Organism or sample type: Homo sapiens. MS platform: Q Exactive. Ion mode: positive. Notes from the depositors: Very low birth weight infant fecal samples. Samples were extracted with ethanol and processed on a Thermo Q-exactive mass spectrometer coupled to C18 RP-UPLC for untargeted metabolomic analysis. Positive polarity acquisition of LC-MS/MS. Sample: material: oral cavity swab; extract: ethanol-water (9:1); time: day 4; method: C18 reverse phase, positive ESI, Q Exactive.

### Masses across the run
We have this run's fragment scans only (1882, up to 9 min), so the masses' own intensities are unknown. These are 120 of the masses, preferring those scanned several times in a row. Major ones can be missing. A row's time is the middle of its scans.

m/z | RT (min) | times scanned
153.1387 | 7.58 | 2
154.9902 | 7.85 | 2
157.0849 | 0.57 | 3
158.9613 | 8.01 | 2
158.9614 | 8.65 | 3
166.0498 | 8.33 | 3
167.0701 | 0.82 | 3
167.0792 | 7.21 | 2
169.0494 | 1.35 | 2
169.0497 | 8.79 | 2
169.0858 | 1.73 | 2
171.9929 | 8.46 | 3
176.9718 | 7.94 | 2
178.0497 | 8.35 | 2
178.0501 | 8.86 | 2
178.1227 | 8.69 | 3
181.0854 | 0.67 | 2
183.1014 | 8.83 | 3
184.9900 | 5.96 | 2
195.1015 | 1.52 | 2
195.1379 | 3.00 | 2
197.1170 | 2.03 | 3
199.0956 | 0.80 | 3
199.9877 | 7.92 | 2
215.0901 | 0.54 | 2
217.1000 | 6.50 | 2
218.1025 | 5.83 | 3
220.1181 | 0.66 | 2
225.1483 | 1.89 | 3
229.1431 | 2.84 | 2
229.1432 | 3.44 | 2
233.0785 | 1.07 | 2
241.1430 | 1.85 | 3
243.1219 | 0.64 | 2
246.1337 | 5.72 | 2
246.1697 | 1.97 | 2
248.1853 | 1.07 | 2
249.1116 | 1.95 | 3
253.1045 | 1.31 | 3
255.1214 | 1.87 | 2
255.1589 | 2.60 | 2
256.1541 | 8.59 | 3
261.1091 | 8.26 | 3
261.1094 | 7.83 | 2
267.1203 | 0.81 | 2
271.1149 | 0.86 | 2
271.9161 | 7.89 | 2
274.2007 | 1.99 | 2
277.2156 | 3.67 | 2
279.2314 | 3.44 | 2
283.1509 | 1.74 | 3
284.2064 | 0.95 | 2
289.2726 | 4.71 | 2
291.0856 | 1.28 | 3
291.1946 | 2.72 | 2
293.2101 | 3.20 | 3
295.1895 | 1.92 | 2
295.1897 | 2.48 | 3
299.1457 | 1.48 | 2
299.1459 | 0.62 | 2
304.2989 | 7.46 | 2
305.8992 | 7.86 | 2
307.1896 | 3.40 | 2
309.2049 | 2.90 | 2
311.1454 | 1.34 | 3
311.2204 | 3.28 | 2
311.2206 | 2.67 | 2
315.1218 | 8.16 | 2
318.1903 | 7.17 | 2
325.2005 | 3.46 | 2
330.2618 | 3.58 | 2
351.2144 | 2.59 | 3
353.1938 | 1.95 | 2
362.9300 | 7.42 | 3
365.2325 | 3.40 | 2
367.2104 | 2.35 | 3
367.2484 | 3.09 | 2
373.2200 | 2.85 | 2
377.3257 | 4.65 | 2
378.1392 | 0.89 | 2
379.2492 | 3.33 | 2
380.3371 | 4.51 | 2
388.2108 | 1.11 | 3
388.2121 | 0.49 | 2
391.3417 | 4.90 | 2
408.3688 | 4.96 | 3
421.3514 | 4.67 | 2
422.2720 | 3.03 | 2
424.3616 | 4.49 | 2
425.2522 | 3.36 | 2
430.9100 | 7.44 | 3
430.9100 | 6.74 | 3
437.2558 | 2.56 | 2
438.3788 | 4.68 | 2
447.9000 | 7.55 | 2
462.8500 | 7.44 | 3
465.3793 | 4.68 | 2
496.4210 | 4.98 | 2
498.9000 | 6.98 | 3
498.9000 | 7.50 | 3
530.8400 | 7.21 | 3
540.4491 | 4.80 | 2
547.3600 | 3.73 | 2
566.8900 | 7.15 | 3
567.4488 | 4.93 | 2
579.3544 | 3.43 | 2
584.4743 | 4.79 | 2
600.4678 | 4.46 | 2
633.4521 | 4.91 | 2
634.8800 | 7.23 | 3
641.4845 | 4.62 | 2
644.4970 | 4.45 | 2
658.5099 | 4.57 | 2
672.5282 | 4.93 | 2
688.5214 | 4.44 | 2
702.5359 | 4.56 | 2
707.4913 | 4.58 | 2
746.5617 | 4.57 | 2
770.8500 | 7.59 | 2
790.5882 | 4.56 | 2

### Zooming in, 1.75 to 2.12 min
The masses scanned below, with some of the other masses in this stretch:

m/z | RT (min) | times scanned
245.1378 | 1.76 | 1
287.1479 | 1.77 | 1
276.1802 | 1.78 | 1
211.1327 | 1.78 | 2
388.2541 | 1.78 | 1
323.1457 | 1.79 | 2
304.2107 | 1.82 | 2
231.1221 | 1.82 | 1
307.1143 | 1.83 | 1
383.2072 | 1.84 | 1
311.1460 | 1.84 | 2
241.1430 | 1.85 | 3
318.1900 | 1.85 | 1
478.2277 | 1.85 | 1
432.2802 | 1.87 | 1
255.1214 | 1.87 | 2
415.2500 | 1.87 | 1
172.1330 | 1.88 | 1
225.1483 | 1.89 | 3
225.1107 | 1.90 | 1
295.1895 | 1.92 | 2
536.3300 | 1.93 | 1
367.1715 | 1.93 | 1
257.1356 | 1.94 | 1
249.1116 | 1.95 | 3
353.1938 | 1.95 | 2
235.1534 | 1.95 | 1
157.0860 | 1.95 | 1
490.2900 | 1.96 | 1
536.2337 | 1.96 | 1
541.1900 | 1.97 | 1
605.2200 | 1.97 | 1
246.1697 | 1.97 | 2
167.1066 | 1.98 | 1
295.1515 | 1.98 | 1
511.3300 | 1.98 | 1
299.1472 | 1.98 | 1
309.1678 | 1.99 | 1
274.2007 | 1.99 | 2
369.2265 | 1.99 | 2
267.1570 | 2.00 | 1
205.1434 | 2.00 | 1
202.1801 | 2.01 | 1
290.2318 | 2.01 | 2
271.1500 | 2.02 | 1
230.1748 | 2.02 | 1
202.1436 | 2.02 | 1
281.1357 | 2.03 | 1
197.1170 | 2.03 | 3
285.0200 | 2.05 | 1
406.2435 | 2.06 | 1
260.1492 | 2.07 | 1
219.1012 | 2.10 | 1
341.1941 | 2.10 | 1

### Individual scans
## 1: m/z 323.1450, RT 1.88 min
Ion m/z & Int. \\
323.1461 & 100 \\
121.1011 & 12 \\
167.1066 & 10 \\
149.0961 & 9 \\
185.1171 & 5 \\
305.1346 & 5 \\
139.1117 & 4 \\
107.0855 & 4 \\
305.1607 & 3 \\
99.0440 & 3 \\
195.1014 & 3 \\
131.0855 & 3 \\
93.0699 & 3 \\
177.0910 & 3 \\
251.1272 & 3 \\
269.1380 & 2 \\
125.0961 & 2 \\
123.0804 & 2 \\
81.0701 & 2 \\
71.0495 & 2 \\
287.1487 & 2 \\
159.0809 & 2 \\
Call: Ion C15H24NaO6+, likely [M+Na]+ of C15H24O6; structure open.
Assigned peaks: 71.0495 C4H7O+; 81.0701 C6H9+; 93.0699 C7H9+; 99.0440 C5H7O2+; 107.0855 C8H11+; 131.0855 C10H11+; 139.1117 C9H15O+; 149.0961 C10H13O+; 159.0809 C11H11O+; 167.1066 C10H15O2+; 177.0910 C11H13O2+; 185.1171 C10H17O3+; 195.1014 C11H15O3+; 251.1272 C14H19O4+; 269.1380 C14H21O5+ (CH3NaO lost); 287.1487 C14H23O6+ (CHNa lost); 305.1346 C15H22NaO5+ (H2O lost); 323.1461 C15H24NaO6+ precursor

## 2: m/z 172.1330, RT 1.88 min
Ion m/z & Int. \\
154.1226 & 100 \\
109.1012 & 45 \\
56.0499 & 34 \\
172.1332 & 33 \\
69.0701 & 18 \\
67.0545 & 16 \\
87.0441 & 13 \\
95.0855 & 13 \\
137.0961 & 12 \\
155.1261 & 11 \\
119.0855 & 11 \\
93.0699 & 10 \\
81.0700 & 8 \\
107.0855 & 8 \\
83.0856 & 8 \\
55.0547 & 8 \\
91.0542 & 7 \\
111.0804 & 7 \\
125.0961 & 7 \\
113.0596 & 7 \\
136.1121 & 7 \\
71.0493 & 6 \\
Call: Level 3: related to the [M+H]+ ion of gamma-Decalactone, CCCCCCC1CCC(=O)O1, with +N -CH (+0.9952 Da). Ion C9H18NO2+, neutral C9H17NO2. The scaffold is a hypothesis.
Assigned peaks: 55.0547 C4H7+; 56.0499 C3H6N+; 67.0545 C5H7+; 69.0701 C5H9+; 71.0493 C4H7O+; 81.0700 C6H9+ (C3H9NO2 lost); 83.0856 C6H11+ (C3H7NO2 lost); 91.0542 C7H7+; 93.0699 C7H9+; 95.0855 C7H11+ (C2H7NO2 lost); 107.0855 C8H11+; 109.1012 C8H13+ (CH5NO2 lost); 111.0804 C7H11O+ (C2H7NO lost); 119.0855 C9H11+ (2 H2O + NH3 lost); 136.1121 C9H14N+ (2 H2O lost); 154.1226 C9H16NO+ (H2O lost); 172.1332 C9H18NO2+ precursor

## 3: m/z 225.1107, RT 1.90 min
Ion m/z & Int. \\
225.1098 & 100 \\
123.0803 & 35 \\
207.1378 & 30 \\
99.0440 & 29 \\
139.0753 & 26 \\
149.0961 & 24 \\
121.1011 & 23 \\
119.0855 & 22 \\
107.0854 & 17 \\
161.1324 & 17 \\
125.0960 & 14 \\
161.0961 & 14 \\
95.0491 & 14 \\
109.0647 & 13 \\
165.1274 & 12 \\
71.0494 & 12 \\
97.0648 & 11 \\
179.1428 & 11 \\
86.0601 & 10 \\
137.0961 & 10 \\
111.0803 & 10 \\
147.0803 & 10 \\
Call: Precursor loses CH2O2 + H2O to 161.0961. By mass alone: 119.0855 C9H11+, 107.0854 C8H11+, 86.0601 C4H8NO+.

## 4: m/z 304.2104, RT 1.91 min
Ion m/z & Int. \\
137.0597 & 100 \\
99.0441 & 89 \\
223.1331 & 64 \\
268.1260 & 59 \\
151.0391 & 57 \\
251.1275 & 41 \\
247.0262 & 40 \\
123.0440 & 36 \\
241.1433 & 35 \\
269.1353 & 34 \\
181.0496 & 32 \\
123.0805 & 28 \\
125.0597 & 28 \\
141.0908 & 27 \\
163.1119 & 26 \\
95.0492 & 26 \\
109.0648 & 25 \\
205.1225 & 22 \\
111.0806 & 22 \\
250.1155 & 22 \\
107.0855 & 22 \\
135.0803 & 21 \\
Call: Ion formula probably C15H30NO5+. Another ion of the same compound would help confirm this.
Assigned peaks: 95.0492 C6H7O+; 99.0441 C5H7O2+; 107.0855 C8H11+; 109.0648 C7H9O+; 111.0806 C7H11O+; 123.0440 C7H7O2+; 125.0597 C7H9O2+; 137.0597 C8H9O2+; 141.0908 C8H13O2+; 151.0391 C8H7O3+; 163.1119 C11H15O+; 205.1225 C13H17O2+; 223.1331 C13H19O3+; 241.1433 C13H21O4+

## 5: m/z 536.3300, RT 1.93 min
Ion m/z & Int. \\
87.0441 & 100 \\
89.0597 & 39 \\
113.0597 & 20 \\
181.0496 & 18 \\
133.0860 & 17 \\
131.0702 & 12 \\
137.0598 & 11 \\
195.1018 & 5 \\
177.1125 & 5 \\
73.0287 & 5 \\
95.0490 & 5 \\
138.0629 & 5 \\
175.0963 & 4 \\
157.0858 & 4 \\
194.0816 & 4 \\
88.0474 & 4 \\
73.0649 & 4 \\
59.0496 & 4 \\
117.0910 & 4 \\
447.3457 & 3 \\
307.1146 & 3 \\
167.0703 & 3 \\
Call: Ion C22H50NO13+, likely [M+NH4]+ of C22H46O13; structure open.
Assigned peaks: 73.0287 C3H5O2+; 87.0441 C4H7O2+; 89.0597 C4H9O2+; 95.0490 C6H7O+; 113.0597 C6H9O2+; 131.0702 C6H11O3+; 137.0598 C8H9O2+; 157.0858 C8H13O3+; 175.0963 C8H15O4+; 177.1125 C8H17O4+; 181.0496 C9H9O4+; 194.0816 C10H12NO3+; 195.1018 C11H15O3+

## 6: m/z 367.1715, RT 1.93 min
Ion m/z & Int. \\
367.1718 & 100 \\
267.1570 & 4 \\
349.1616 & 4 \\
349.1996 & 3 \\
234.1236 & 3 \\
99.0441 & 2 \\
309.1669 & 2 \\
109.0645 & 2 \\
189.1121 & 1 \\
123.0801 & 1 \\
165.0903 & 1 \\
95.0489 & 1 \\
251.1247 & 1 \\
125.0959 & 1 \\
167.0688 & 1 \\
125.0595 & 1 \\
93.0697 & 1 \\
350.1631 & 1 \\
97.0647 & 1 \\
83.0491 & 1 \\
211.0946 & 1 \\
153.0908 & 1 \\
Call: Ion formula probably C17H28NaO7+. A better scan would help confirm this.
Assigned peaks: 83.0491 C5H7O+; 93.0697 C7H9+; 95.0489 C6H7O+; 97.0647 C6H9O+; 99.0441 C5H7O2+; 109.0645 C7H9O+; 125.0595 C7H9O2+; 153.0908 C9H13O2+; 165.0903 C10H13O2+; 167.0688 C7H12NaO3+; 189.1121 C9H17O4+; 211.0946 C9H16NaO4+; 251.1247 C12H20NaO4+; 267.1570 C13H24NaO4+; 309.1669 C15H26NaO5+ (C2H2O2 lost); 349.1616 C17H26NaO6+ (H2O lost); 367.1718 C17H28NaO7+ precursor

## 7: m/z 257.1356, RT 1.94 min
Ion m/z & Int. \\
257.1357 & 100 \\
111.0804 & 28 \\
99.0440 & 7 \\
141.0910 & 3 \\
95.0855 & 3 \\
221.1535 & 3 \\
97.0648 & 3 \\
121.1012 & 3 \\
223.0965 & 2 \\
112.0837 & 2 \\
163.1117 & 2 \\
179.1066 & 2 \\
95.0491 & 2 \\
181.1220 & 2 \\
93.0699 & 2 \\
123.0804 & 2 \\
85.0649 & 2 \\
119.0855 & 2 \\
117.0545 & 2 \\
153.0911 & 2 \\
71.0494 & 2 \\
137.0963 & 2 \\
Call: Ion formula probably C11H22NaO5+. Another ion of the same compound would help confirm this.
Assigned peaks: 71.0494 C4H7O+; 85.0649 C5H9O+; 93.0699 C7H9+; 95.0491 C6H7O+; 95.0855 C7H11+; 97.0648 C6H9O+; 99.0440 C5H7O2+; 111.0804 C7H11O+; 117.0545 C5H9O3+; 119.0855 C9H11+; 137.0963 C9H13O+; 141.0910 C8H13O2+; 153.0911 C9H13O2+; 163.1117 C11H15O+; 179.1066 C11H15O2+; 181.1220 C11H17O2+; 257.1357 C11H22NaO5+ precursor

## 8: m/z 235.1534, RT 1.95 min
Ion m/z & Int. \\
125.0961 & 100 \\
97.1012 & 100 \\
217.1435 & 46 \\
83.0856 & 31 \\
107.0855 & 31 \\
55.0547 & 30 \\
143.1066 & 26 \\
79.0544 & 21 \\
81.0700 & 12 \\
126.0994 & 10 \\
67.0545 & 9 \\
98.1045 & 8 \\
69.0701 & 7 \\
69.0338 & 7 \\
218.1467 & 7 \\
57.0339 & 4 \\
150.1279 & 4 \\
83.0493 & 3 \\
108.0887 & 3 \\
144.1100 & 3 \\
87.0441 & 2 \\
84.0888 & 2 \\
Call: Tentatively the lipid MG 8:0;O (C11H22O5, [M+H]+).
Assigned peaks: 55.0547 C4H7+; 57.0339 C3H5O+; 67.0545 C5H7+; 69.0338 C4H5O+; 69.0701 C5H9+; 79.0544 C6H7+; 81.0700 C6H9+; 83.0856 C6H11+; 97.1012 C7H13+; 107.0855 C8H11+; 143.1066 C8H15O2+ (C3H8O3 lost); 217.1435 C11H21O4+ (H2O lost)

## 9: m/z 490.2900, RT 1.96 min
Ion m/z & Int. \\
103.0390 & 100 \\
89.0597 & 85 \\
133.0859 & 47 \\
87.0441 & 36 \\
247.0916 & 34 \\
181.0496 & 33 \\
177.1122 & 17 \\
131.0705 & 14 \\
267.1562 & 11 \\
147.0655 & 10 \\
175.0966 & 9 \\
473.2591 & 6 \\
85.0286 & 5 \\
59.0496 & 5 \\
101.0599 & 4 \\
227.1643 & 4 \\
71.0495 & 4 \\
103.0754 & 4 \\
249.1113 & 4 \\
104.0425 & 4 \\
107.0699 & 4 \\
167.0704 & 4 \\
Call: By mass alone: 103.0390 C4H7O3+, 89.0597 C4H9O2+, 87.0441 C4H7O2+, 85.0286 C4H5O2+. Commonly read as 89.0597 (polyethylene glycol unit), though other structures fit. Candidate ion formulas, none certain: C26H40N3O6+ 0.12.

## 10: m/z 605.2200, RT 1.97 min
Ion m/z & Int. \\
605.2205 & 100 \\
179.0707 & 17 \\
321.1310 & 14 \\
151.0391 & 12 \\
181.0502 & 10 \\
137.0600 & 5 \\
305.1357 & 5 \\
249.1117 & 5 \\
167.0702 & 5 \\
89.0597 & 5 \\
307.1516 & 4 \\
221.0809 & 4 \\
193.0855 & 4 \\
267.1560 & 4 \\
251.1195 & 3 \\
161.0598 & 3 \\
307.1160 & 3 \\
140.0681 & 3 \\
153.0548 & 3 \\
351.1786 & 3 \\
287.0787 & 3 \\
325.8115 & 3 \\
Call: [M+Na]+ of C28H38O13; a weak lead is Lyoniresinol 9'-glucoside, COc1cc(C2c3c(cc(OC)c(O)c3OC)CC(CO)C2COC2OC(CO)C(O)C(O)C2O)cc(OC)c1O or something close to it.
Candidates for C28H38O13 [M+Na]+, with the chance of each: 0.35 Lyoniresinol 9'-glucoside, COc1cc(C2c3c(cc(OC)c(O)c3OC)CC(CO)C2COC2OC(CO)C(O)C(O)C2O)cc(OC)c1O; 0.05 Lyoniresinol 9-glucoside, COc1cc(C2c3c(cc(OC)c(O)c3OC)CC(COC3OC(CO)C(O)C(O)C3O)C2CO)cc(OC)c1O; 0.60 other
Assigned peaks: 89.0597 C4H9O2+; 137.0600 C8H9O2+; 151.0391 C8H7O3+; 153.0548 C8H9O3+; 161.0598 C10H9O2+; 167.0702 C9H11O3+; 179.0707 C10H11O3+; 181.0502 C9H9O4+; 193.0855 C11H13O3+; 221.0809 C12H13O4+; 249.1117 C14H17O4+; 267.1560 C13H24NaO4+; 305.1357 C15H22NaO5+; 307.1516 C15H24NaO5+; 605.2205 C28H38NaO13+ precursor

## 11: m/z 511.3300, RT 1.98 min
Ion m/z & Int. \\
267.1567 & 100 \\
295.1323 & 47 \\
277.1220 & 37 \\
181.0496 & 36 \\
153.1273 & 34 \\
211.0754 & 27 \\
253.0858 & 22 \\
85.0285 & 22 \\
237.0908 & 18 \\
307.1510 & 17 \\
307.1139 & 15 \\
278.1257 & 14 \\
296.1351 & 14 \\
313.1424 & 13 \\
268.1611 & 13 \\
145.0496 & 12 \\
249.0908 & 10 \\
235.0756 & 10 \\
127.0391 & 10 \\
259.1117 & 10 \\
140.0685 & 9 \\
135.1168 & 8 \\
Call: By mass alone: 135.1168 C10H15+, 85.0285 C4H5O2+.

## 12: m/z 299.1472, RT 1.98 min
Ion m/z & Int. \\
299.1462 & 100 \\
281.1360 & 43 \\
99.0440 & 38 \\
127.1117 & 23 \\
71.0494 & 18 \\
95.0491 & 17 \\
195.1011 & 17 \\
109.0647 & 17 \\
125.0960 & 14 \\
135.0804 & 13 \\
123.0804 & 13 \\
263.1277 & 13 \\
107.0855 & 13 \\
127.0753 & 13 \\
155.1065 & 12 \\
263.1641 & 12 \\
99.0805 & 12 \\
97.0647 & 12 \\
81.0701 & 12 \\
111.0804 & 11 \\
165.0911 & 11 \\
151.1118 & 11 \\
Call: Precursor loses H2O to 281.1360, 2 H2O to 263.1277. By mass alone: 107.0855 C8H11+, 81.0701 C6H9+.

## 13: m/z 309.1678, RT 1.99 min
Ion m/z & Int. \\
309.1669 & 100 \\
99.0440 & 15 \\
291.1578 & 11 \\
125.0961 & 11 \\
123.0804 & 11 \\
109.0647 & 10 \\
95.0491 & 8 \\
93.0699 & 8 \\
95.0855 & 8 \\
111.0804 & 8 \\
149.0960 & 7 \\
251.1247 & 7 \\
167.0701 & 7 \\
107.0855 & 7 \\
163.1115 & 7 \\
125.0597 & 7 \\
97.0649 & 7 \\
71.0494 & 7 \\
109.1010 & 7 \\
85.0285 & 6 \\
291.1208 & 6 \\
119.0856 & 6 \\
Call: Ion formula probably C15H26NaO5+.
Assigned peaks: 71.0494 C4H7O+; 85.0285 C4H5O2+; 93.0699 C7H9+; 95.0491 C6H7O+; 95.0855 C7H11+; 97.0649 C6H9O+; 99.0440 C5H7O2+; 107.0855 C8H11+; 109.0647 C7H9O+; 109.1010 C8H13+; 111.0804 C7H11O+; 119.0856 C9H11+; 125.0597 C7H9O2+; 149.0960 C10H13O+; 163.1115 C11H15O+; 167.0701 C9H11O3+; 251.1247 C12H20NaO4+ (C3H6O lost); 291.1578 C15H24NaO4+ (H2O lost); 309.1669 C15H26NaO5+ precursor

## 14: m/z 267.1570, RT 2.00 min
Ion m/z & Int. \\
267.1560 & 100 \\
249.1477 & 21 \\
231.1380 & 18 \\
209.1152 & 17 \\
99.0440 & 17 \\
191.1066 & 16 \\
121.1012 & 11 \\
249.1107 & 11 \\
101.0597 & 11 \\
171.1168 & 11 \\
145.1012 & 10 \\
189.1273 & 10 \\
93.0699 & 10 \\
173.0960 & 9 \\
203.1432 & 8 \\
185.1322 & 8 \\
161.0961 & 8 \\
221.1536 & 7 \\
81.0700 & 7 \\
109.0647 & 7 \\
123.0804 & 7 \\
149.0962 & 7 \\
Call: Precursor loses H2O to 249.1477. By mass alone: 81.0700 C6H9+.

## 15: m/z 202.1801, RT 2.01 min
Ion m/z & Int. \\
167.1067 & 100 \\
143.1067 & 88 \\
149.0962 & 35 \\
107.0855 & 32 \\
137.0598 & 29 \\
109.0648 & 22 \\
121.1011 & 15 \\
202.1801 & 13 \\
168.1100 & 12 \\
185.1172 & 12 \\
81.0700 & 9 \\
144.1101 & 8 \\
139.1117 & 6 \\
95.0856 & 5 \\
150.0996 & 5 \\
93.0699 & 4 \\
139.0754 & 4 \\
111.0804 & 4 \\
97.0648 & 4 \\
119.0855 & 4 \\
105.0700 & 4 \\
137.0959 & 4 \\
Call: Ion formula C11H24NO2+; adduct and structure open. Much of the strong signal is not assigned to this ion.

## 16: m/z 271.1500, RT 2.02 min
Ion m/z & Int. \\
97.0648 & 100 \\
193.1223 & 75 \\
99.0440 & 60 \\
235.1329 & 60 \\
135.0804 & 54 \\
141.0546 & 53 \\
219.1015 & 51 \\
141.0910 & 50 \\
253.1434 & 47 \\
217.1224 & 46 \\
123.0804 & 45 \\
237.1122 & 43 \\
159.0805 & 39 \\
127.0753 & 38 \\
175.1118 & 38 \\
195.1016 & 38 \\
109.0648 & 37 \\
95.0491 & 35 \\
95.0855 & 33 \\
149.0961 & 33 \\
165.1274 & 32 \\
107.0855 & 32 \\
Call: By mass alone: 107.0855 C8H11+, 95.0855 C7H11+.

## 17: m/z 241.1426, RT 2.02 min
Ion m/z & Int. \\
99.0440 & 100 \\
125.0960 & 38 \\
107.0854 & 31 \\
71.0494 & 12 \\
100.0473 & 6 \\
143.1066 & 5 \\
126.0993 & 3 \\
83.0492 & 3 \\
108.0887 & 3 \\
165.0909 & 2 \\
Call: Ion C13H21O4+, likely [M+H]+ of C13H20O4; structure open.
Candidates for C13H20O4 [M+H]+, with the chance of each: 0.13 6,6-dimethylundecane-2,5,7,10-tetrone, CC(=O)CCC(=O)C(C)(C)C(=O)CCC(C)=O (in silico); 0.08 tridecane-2,5,9,12-tetrone, CC(=O)CCC(=O)CCCC(=O)CCC(C)=O; 0.03 CC12CCC3(OO1)C(C)(C)CCC(=O)C3(C)O2; 0.76 other
Assigned peaks: 71.0494 C4H7O+; 99.0440 C5H7O2+; 107.0854 C8H11+; 143.1066 C8H15O2+ (C5H6O2 lost)

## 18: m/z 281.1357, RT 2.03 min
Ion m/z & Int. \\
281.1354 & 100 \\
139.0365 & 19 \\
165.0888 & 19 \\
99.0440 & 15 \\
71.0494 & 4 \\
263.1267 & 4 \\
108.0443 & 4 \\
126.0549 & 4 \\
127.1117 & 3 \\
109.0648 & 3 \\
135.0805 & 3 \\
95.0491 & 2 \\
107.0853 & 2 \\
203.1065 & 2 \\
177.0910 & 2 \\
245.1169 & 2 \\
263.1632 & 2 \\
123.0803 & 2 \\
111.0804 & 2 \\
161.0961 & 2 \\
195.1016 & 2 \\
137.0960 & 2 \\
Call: Ion C13H22NaO5+, likely [M+Na]+ of C13H22O5; structure open.
Assigned peaks: 71.0494 C4H7O+; 95.0491 C6H7O+; 99.0440 C5H7O2+; 107.0853 C8H11+; 109.0648 C7H9O+; 111.0804 C7H11O+; 127.1117 C8H15O+; 137.0960 C9H13O+; 139.0365 C5H8NaO3+; 161.0961 C11H13O+; 165.0888 C8H14NaO2+; 177.0910 C11H13O2+; 195.1016 C11H15O3+; 203.1065 C13H15O2+; 263.1267 C13H20NaO4+ (H2O lost); 281.1354 C13H22NaO5+ precursor

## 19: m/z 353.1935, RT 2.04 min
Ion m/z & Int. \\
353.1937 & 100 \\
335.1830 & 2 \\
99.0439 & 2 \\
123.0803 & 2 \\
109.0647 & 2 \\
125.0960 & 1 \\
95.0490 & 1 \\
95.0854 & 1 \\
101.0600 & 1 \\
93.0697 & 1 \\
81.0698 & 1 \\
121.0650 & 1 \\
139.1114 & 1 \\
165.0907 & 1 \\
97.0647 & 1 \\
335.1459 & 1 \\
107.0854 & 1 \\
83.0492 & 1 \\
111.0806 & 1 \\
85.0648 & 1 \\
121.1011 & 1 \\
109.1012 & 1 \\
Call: Ion formula probably C17H30NaO6+. A better scan would help confirm this.
Assigned peaks: 81.0698 C6H9+; 83.0492 C5H7O+; 85.0648 C5H9O+; 93.0697 C7H9+; 95.0490 C6H7O+; 95.0854 C7H11+; 97.0647 C6H9O+; 99.0439 C5H7O2+; 101.0600 C5H9O2+; 107.0854 C8H11+; 109.0647 C7H9O+; 109.1012 C8H13+; 111.0806 C7H11O+; 121.0650 C8H9O+; 139.1114 C9H15O+; 165.0907 C10H13O2+; 335.1830 C17H28NaO5+ (H2O lost); 353.1937 C17H30NaO6+ precursor

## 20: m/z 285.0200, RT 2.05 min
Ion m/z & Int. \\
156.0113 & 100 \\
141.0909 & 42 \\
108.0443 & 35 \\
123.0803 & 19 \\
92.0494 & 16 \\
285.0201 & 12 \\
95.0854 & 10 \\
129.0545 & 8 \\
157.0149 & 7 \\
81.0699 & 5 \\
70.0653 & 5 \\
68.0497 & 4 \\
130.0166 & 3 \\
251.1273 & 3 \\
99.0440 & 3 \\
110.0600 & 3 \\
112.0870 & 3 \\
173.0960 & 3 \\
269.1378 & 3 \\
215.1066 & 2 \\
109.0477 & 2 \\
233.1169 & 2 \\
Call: [M+H]+ of C10H9ClN4O2S; best candidate, uncertain: Sulfachloropyridazine, Nc1ccc(S(=O)(=O)Nc2ccc(Cl)nn2)cc1. Class: Benzene and substituted derivatives.
Candidates for C10H9ClN4O2S [M+H]+, with the chance of each: 0.50 Sulfachloropyridazine, Nc1ccc(S(=O)(=O)Nc2ccc(Cl)nn2)cc1; 0.13 Sulfaclozine, Nc1ccc(S(=O)(=O)Nc2cncc(Cl)n2)cc1; 0.37 other
Assigned peaks: 70.0653 C4H8N+; 81.0699 C6H9+; 92.0494 C6H6N+; 108.0443 C6H6NO+; 156.0113 C6H6NO2S+; 285.0201 C10H10ClN4O2S+ precursor

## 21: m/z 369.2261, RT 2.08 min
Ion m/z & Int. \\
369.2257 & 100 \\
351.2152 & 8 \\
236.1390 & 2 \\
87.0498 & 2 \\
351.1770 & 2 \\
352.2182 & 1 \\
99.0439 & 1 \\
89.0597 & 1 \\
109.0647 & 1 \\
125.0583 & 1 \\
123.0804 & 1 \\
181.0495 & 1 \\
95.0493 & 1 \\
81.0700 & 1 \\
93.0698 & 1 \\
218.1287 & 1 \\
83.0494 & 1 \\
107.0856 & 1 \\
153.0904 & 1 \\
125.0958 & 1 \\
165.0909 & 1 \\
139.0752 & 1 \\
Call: Ion formula probably C20H33O6+.
Assigned peaks: 81.0700 C6H9+; 83.0494 C5H7O+; 89.0597 C4H9O2+; 93.0698 C7H9+; 95.0493 C6H7O+; 99.0439 C5H7O2+; 107.0856 C8H11+; 109.0647 C7H9O+; 139.0752 C8H11O2+; 153.0904 C9H13O2+; 165.0909 C10H13O2+; 181.0495 C9H9O4+; 218.1287 C14H18O2+•; 236.1390 C14H20O3+•; 351.2152 C20H31O5+ (H2O lost); 369.2257 C20H33O6+ precursor

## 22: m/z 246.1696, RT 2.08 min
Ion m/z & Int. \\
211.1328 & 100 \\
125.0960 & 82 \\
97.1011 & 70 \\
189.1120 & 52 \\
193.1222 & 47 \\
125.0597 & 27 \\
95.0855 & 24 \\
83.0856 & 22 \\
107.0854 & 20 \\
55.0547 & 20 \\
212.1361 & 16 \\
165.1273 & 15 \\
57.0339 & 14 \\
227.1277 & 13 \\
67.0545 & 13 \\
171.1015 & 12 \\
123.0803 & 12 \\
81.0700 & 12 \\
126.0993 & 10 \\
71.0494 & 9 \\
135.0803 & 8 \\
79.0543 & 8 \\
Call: Ion C12H24NO4+, likely [M+NH4]+ of C12H20O4; structure open.
Assigned peaks: 55.0547 C4H7+; 57.0339 C3H5O+; 67.0545 C5H7+; 71.0494 C4H7O+; 79.0543 C6H7+; 81.0700 C6H9+; 83.0856 C6H11+; 95.0855 C7H11+; 97.1011 C7H13+; 107.0854 C8H11+; 125.0597 C7H9O2+; 165.1273 C11H17O+; 171.1015 C9H15O3+ (C3H9NO lost); 189.1120 C9H17O4+ (C3H7N lost); 193.1222 C12H17O2+ (2 H2O + NH3 lost); 211.1328 C12H19O3+ (H2O + NH3 lost)

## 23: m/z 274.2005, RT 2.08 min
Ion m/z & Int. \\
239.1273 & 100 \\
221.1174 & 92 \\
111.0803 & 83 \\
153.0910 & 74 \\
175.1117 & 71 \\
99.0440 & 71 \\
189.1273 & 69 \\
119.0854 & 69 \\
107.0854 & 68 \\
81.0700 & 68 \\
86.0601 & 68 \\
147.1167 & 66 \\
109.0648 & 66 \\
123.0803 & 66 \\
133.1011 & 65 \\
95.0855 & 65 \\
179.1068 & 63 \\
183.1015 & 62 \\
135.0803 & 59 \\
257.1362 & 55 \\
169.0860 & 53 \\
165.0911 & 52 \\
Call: Ion C14H28NO4+, likely [M]+ of C14H28NO4; structure open. A better scan would help confirm this.
Candidates for C14H28NO4 [M]+, with the chance of each: 0.10 2-(8-carboxyoctanoyloxy)ethyl-trimethylazanium, C[N+](C)(C)CCOC(=O)CCCCCCCC(=O)O (in silico); 0.90 other
Assigned peaks: 81.0700 C6H9+; 86.0601 C4H8NO+; 95.0855 C7H11+; 99.0440 C5H7O2+; 107.0854 C8H11+; 109.0648 C7H9O+; 111.0803 C7H11O+; 119.0854 C9H11+; 147.1167 C11H15+; 175.1117 C12H15O+; 179.1068 C11H15O2+; 189.1273 C13H17O+

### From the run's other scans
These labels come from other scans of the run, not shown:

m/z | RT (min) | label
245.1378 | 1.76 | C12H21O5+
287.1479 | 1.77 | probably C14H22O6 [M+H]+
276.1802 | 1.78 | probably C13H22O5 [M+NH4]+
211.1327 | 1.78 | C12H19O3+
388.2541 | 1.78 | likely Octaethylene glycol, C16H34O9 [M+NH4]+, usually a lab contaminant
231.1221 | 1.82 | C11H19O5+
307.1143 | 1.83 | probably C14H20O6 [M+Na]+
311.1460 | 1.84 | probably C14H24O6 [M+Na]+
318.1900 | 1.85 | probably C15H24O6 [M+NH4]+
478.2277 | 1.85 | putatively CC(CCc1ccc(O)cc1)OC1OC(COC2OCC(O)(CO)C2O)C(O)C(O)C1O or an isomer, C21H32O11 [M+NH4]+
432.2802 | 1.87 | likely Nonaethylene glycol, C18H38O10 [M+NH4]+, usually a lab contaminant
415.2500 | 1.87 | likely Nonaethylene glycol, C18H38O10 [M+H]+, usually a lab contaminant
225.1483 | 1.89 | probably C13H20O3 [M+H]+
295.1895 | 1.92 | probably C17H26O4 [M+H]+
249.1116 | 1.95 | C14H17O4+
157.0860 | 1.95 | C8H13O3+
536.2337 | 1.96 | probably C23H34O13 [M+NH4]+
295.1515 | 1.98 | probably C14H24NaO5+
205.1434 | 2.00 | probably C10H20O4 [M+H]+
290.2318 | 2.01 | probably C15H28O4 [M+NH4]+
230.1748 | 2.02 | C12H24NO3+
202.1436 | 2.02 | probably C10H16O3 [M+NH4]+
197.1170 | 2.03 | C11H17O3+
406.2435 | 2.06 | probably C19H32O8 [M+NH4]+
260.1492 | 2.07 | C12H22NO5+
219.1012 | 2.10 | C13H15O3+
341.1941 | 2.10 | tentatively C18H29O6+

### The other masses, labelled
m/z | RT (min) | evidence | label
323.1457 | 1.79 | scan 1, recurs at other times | probably C15H24O6 [M+Na]+ (perhaps background, or a peak's tail)
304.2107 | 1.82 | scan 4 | tentatively C15H30NO5+
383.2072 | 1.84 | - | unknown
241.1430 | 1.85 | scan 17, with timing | probably [M+H-H2O]+ of the molecule that gives 276.1802 (C13H22O5)
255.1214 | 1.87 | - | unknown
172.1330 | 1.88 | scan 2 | probably C9H17NO2 [M+H]+
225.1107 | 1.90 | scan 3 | unknown
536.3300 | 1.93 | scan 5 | probably C22H46O13 [M+NH4]+
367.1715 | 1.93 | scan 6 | tentatively C17H28NaO7+
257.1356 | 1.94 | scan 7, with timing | probably [M+Na]+ of the molecule that gives 235.1534 (tentatively MG 8:0;O)
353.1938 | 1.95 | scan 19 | tentatively C17H30NaO6+
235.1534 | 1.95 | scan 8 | tentatively MG 8:0;O, C11H22O5 [M+H]+
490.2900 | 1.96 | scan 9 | unknown
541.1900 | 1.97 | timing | probably [M+Na]+ of the molecule that gives 536.2337 (C23H34O13)
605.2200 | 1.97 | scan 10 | tentatively Lyoniresinol 9'-glucoside or an isomer, C28H38O13 [M+Na]+
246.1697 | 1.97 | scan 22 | probably C12H20O4 [M+NH4]+
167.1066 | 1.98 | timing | probably [M+H-H2O]+ of the molecule that gives 202.1436 (C10H16O3)
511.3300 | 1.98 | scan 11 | unknown
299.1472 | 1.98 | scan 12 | unknown
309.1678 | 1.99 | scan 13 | tentatively C15H26NaO5+
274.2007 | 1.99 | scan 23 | probably C14H28NO4 [M]+
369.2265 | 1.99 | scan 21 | tentatively C20H33O6+
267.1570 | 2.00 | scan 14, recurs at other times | unknown (perhaps background, or a peak's tail)
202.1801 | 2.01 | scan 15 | probably C11H24NO2+ (the spectrum may be mixed)
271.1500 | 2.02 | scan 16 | unknown
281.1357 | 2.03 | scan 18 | probably C13H22O5 [M+Na]+
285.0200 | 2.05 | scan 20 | tentatively Sulfachloropyridazine, C10H9ClN4O2S [M+H]+, often an added standard

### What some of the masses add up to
- At 1.78 min, 2 masses probably come from one molecule, C13H22O5: 276.1802 [M+NH4]+ and 241.1430 [M+H-H2O]+.
- At 1.95 min, 2 masses probably come from one molecule, tentatively MG 8:0;O (C11H22O5): 235.1534 [M+H]+ and 257.1356 [M+Na]+.
- At 1.96 min, 2 masses probably come from one molecule, C23H34O13: 536.2337 [M+NH4]+ and 541.1900 [M+Na]+.
- At 2.02 min, 2 masses probably come from one molecule, C10H16O3: 202.1436 [M+NH4]+ and 167.1066 [M+H-H2O]+.